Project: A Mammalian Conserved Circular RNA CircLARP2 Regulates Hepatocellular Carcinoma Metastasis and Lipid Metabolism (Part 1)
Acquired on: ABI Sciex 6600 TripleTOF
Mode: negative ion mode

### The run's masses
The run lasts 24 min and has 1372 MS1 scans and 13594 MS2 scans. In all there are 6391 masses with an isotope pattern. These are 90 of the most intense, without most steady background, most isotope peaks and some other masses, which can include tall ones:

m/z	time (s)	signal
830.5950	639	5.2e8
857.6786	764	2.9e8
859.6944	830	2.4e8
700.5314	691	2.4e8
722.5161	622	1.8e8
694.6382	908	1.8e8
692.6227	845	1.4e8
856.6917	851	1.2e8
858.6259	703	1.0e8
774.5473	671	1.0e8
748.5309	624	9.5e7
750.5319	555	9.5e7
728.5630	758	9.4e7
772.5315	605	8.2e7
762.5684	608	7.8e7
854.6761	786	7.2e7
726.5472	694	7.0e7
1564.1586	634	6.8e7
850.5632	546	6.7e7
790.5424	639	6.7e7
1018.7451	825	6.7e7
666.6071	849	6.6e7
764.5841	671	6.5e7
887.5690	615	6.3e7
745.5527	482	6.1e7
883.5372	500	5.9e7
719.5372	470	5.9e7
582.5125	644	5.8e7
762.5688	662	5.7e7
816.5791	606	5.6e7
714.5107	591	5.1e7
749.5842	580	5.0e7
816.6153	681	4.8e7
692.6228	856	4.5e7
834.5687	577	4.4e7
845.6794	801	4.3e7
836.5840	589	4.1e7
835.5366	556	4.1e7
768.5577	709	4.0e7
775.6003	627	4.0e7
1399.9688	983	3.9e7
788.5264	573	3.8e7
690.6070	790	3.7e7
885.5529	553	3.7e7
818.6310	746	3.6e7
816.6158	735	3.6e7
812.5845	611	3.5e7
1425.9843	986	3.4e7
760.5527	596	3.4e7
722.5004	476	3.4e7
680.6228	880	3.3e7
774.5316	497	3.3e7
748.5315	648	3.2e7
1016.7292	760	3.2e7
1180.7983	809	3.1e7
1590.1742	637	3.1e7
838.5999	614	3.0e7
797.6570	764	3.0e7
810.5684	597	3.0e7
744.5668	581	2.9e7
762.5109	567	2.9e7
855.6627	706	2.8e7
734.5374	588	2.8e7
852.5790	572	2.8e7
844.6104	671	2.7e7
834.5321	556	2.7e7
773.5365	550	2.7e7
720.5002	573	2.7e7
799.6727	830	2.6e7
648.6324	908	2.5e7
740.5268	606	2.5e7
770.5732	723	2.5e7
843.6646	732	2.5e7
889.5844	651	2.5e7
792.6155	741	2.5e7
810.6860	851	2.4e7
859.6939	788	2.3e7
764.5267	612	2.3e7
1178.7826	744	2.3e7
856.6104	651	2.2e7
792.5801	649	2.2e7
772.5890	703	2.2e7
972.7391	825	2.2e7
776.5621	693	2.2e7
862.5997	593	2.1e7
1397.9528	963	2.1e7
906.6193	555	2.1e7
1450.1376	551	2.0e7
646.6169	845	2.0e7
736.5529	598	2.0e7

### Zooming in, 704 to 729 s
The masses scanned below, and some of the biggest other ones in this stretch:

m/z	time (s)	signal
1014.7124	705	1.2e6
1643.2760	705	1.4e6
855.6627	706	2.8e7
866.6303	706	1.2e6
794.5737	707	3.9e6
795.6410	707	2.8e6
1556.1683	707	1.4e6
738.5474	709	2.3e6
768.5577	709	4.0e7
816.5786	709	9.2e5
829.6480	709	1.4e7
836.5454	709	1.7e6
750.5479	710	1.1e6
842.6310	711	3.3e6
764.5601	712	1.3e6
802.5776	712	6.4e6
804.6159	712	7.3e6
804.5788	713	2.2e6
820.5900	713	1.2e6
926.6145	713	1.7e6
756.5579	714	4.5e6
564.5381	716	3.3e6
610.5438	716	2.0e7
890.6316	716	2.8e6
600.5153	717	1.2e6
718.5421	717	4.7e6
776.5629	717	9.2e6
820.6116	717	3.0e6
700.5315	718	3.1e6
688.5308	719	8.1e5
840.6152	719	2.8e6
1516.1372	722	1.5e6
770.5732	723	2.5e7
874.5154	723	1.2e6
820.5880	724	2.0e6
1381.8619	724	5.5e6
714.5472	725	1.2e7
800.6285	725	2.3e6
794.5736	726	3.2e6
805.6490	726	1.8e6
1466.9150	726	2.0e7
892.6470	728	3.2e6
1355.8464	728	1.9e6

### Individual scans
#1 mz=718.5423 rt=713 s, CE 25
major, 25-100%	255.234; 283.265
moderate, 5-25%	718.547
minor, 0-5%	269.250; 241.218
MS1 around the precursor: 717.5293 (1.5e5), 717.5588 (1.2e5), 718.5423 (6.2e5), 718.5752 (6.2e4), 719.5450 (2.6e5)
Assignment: Lipid: PE 16:0_18:0 (C39H78NO8P, [M-H]-).
Peak assignments:
718.547 C39H77NO8P- (precursor)
283.265 C18H35O2-
269.250 C17H33O2-
255.234 C16H31O2-

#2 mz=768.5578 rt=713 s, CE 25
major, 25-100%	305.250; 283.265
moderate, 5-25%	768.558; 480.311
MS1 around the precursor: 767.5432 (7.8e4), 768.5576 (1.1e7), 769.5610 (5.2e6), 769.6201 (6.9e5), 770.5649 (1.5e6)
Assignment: phosphatidylethanolamine; PE 18:0_20:3; C43H80NO8P; [M-H]-. Double-bond positions are not determined.
Peak assignments:
768.558 C43H79NO8P- (precursor)
480.311 C23H47NO7P-
305.250 C20H33O2-
283.265 C18H35O2-

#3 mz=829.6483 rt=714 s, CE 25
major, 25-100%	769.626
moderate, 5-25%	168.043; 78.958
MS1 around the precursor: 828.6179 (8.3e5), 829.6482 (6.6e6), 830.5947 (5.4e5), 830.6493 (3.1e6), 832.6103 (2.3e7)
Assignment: Level 3: SM 40:2;O2 | C45H89N2O6P | [M+HCOO]-.
Peak assignments:
769.626 C44H86N2O6P- loss of C2H4O2
168.043 C4H11NO4P-

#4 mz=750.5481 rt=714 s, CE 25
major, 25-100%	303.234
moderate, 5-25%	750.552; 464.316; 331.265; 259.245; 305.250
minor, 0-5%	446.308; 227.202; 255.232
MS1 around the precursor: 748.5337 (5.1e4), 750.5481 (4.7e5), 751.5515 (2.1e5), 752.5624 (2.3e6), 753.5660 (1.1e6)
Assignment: Likely formula C43H78NO7P ([M-H]-, ion C43H77NO7P-). Confidence 0.96.
Peak assignments:
750.552 C43H77NO7P- (precursor)
464.316 C23H47NO6P-
331.265 C22H35O2-
305.250 C20H33O2-
303.234 C20H31O2-
259.245 C19H31-

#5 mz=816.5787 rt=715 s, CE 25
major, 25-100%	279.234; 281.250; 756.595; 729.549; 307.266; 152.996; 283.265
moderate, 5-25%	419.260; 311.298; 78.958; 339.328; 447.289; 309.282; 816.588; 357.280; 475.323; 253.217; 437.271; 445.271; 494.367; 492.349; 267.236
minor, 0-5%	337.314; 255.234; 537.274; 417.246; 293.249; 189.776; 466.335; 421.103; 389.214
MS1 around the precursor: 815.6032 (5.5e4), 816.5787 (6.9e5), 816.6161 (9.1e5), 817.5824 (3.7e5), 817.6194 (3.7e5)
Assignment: Composition C44H83NO10P-; not identified further. Confidence 0.98.
Peak assignments:
816.588 C44H83NO10P- (precursor)
492.349 C25H51NO6P-
447.289 C23H44O6P-
437.271 C28H37O4-
419.260 C28H35O3-
357.280 C24H37O2-
339.328 C22H43O2-
309.282 C20H37O2-
307.266 C20H35O2-
283.265 C18H35O2-
281.250 C18H33O2-
279.234 C18H31O2-
253.217 C16H29O2-
152.996 C3H6O5P-

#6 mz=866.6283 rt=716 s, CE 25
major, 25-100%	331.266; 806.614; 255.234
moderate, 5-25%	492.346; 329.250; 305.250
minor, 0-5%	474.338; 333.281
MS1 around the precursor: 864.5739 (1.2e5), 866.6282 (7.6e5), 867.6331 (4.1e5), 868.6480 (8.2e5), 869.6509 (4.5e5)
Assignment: Composition C49H89NO9P-; not identified further. Confidence 0.98.
Peak assignments:
492.346 C25H51NO6P-
331.266 C22H35O2-
329.250 C22H33O2-
305.250 C20H33O2-
255.234 C16H31O2-

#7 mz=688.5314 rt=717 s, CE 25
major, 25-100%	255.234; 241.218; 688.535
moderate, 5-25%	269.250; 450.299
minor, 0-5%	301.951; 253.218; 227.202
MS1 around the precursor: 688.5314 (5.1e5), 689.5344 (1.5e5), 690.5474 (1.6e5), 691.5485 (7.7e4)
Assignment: Lipid PE O-33:1 (C38H76NO7P, [M-H]-); chains and positions are not fixed. Confidence 0.92.
Peak assignments:
688.535 C38H75NO7P- (precursor)
269.250 C17H33O2-
255.234 C16H31O2-
241.218 C15H29O2-

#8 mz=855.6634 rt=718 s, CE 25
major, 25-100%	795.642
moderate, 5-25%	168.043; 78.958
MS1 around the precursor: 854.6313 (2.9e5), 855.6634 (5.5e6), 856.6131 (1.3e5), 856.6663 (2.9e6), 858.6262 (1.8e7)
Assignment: Likely formula C47H91N2O6P ([M+HCOO]-, ion C48H92N2O8P-). Confidence 0.99.
Peak assignments:
795.642 C46H88N2O6P- loss of C2H4O2
168.043 C4H11NO4P-

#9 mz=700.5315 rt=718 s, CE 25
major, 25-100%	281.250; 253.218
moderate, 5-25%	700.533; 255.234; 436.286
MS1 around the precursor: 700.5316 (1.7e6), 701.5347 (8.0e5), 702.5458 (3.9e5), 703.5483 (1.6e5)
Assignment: Likely formula C39H76NO7P ([M-H]-, ion C39H75NO7P-). Confidence 0.98.
Peak assignments:
700.533 C39H75NO7P- (precursor)
436.286 C21H43NO6P-
281.250 C18H33O2-
255.234 C16H31O2-
253.218 C16H29O2-

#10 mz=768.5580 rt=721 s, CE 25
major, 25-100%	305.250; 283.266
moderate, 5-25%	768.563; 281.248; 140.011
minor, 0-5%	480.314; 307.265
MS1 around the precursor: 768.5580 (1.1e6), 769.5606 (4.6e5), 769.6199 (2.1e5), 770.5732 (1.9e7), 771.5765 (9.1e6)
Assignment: Fragments are those of a phosphatidylethanolamine. Mass fits PE 18:0_20:3, C43H80NO8P, as [M-H]-.
Peak assignments:
768.563 C43H79NO8P- (precursor)
305.250 C20H33O2-
283.266 C18H35O2-
140.011 C2H7NO4P-

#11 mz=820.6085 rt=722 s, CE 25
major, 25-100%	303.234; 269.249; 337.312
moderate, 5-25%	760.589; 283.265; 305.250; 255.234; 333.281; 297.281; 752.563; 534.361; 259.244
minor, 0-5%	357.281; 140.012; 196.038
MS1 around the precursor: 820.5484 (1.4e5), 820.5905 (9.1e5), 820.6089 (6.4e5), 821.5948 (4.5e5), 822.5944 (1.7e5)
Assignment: Composition C44H87NO10P-; not identified further. Confidence 0.95.
Peak assignments:
760.589 C42H83NO8P- loss of C2H4O2
752.563 C43H79NO7P-
357.281 C24H37O2-
337.312 C22H41O2-
333.281 C22H37O2-
305.250 C20H33O2-
303.234 C20H31O2-
297.281 C19H37O2-
283.265 C18H35O2-
269.249 C17H33O2-
259.244 C19H31-
255.234 C16H31O2-
140.012 C2H7NO4P-

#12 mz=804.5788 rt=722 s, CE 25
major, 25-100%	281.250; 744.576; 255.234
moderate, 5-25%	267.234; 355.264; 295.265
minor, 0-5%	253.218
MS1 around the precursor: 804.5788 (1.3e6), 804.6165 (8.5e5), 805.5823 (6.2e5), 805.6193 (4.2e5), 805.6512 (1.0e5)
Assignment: Lipid PC 34:1 (C42H82NO8P, [M+HCOO]-); chains and positions are not fixed. Confidence 0.97.
Peak assignments:
355.264 C17H40O5P-
295.265 C19H35O2-
281.250 C18H33O2-
267.234 C17H31O2-
255.234 C16H31O2-

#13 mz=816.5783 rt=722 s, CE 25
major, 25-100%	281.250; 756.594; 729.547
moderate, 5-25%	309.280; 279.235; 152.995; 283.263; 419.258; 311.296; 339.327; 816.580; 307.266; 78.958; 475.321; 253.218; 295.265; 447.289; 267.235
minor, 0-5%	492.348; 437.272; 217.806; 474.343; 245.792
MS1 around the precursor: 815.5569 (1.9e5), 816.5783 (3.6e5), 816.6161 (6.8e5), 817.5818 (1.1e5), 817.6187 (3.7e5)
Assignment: Composition C44H83NO10P-; not identified further. Confidence 0.98. Likely class: Glycerophospholipids.
Peak assignments:
816.580 C44H83NO10P- (precursor)
729.547 C41H78O8P- loss of C3H5NO2
492.348 C25H51NO6P-
475.321 C25H48O6P-
447.289 C23H44O6P-
437.272 C28H37O4-
419.258 C21H40O6P-
339.327 C22H43O2-
311.296 C20H39O2-
309.280 C20H37O2-
307.266 C20H35O2-
295.265 C19H35O2-
281.250 C18H33O2-
253.218 C16H29O2-
152.995 C3H6O5P-

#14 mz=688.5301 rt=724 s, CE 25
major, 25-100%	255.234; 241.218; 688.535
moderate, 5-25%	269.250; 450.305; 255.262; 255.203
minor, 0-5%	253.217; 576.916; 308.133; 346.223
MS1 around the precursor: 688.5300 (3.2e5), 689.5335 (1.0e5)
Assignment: Lipid PE O-33:1 (C38H76NO7P, [M-H]-); chains and positions are not fixed. Confidence 0.91.
Peak assignments:
688.535 C38H75NO7P- (precursor)
269.250 C17H33O2-
255.234 C16H31O2-
241.218 C15H29O2-

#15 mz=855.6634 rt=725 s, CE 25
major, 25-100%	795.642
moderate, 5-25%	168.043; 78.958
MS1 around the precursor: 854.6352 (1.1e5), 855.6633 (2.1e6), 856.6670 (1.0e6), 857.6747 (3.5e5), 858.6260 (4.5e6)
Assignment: Likely formula C47H91N2O6P ([M+HCOO]-, ion C48H92N2O8P-). Confidence 0.99.
Peak assignments:
795.642 C46H88N2O6P- loss of C2H4O2
168.043 C4H11NO4P-

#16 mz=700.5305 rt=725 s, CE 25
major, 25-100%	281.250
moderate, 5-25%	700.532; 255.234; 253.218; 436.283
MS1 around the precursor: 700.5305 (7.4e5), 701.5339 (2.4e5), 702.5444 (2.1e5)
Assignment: Likely formula C39H76NO7P ([M-H]-, ion C39H75NO7P-). Confidence 0.99.
Peak assignments:
700.532 C39H75NO7P- (precursor)
281.250 C18H33O2-
255.234 C16H31O2-
253.218 C16H29O2-

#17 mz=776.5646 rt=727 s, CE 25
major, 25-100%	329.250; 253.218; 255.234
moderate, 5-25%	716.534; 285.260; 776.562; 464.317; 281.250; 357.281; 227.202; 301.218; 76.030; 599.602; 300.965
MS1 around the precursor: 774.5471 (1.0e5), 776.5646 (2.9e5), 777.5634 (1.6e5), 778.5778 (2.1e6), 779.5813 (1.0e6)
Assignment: Likely formula C45H80NO7P ([M-H]-, ion C45H79NO7P-). Confidence 0.98.
Peak assignments:
776.562 C45H79NO7P- (precursor)
464.317 C23H47NO6P-
357.281 C24H37O2-
329.250 C22H33O2-
301.218 C20H29O2-
285.260 C21H33-
281.250 C18H33O2-
255.234 C16H31O2-
253.218 C16H29O2-
227.202 C14H27O2-

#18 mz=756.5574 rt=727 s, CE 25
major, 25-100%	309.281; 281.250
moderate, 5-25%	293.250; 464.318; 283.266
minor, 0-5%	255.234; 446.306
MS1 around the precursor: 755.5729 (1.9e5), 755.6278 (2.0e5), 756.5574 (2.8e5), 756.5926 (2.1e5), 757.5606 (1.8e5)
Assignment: Likely formula C42H80NO8P ([M-H]-, ion C42H79NO8P-). Confidence 0.99. Likely class: Glycerophospholipids.
Peak assignments:
309.281 C20H37O2-
293.250 C19H33O2-
283.266 C18H35O2-
281.250 C18H33O2-

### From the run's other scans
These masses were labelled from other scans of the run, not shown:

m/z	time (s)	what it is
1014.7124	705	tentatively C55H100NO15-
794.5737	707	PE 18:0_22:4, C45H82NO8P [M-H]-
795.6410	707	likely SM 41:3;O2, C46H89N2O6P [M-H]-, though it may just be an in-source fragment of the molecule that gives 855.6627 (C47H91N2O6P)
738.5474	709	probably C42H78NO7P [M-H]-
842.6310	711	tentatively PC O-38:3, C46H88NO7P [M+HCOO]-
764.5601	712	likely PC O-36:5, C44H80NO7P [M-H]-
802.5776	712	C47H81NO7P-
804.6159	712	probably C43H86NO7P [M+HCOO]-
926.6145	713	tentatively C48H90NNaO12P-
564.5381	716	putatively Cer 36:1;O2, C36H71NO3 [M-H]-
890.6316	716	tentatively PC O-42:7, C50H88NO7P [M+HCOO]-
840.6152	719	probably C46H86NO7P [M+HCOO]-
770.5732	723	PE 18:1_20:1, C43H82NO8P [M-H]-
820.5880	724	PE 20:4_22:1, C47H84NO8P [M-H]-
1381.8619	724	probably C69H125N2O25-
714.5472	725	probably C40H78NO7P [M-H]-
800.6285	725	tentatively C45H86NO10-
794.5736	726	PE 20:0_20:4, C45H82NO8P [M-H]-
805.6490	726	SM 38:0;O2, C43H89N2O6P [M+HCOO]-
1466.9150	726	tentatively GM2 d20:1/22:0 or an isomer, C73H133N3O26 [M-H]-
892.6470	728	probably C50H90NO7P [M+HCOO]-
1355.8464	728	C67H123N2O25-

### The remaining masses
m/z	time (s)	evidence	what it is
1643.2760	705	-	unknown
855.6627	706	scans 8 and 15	probably C47H91N2O6P [M+HCOO]-
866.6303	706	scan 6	C49H89NO9P-
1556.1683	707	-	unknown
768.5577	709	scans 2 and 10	PE 18:0_20:3, C43H80NO8P [M-H]-
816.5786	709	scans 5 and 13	C44H83NO10P-
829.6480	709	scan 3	SM 40:2;O2, C45H89N2O6P [M+HCOO]-
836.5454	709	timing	probably [M-H+HCOONa]- of the molecule that gives 768.5577 (PE 18:0_20:3)
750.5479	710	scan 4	probably C43H78NO7P [M-H]-
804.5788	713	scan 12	PC 34:1, C42H82NO8P [M+HCOO]-
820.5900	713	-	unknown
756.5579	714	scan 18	probably C42H80NO8P [M-H]-
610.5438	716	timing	probably [M+HCOO]- of the molecule that gives 564.5381 (putatively Cer 36:1;O2)
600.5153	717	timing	probably [M+Cl]- of the molecule that gives 564.5381 (putatively Cer 36:1;O2)
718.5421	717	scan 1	PE 16:0_18:0, C39H78NO8P [M-H]-
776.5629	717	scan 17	probably C45H80NO7P [M-H]-
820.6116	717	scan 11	C44H87NO10P-
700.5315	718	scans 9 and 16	probably C39H76NO7P [M-H]-
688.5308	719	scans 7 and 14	PE O-33:1, C38H76NO7P [M-H]-
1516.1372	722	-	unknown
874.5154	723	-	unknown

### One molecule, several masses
- At 709 s, 2 masses probably come from one molecule, PE 18:0_20:3 (C43H80NO8P): 768.5577 [M-H]- and 836.5454 [M-H+HCOONa]-.
- At 716 s, 3 masses probably come from one molecule, putatively Cer 36:1;O2 (C36H71NO3): 564.5381 [M-H]-, 610.5438 [M+HCOO]- and 600.5153 [M+Cl]-.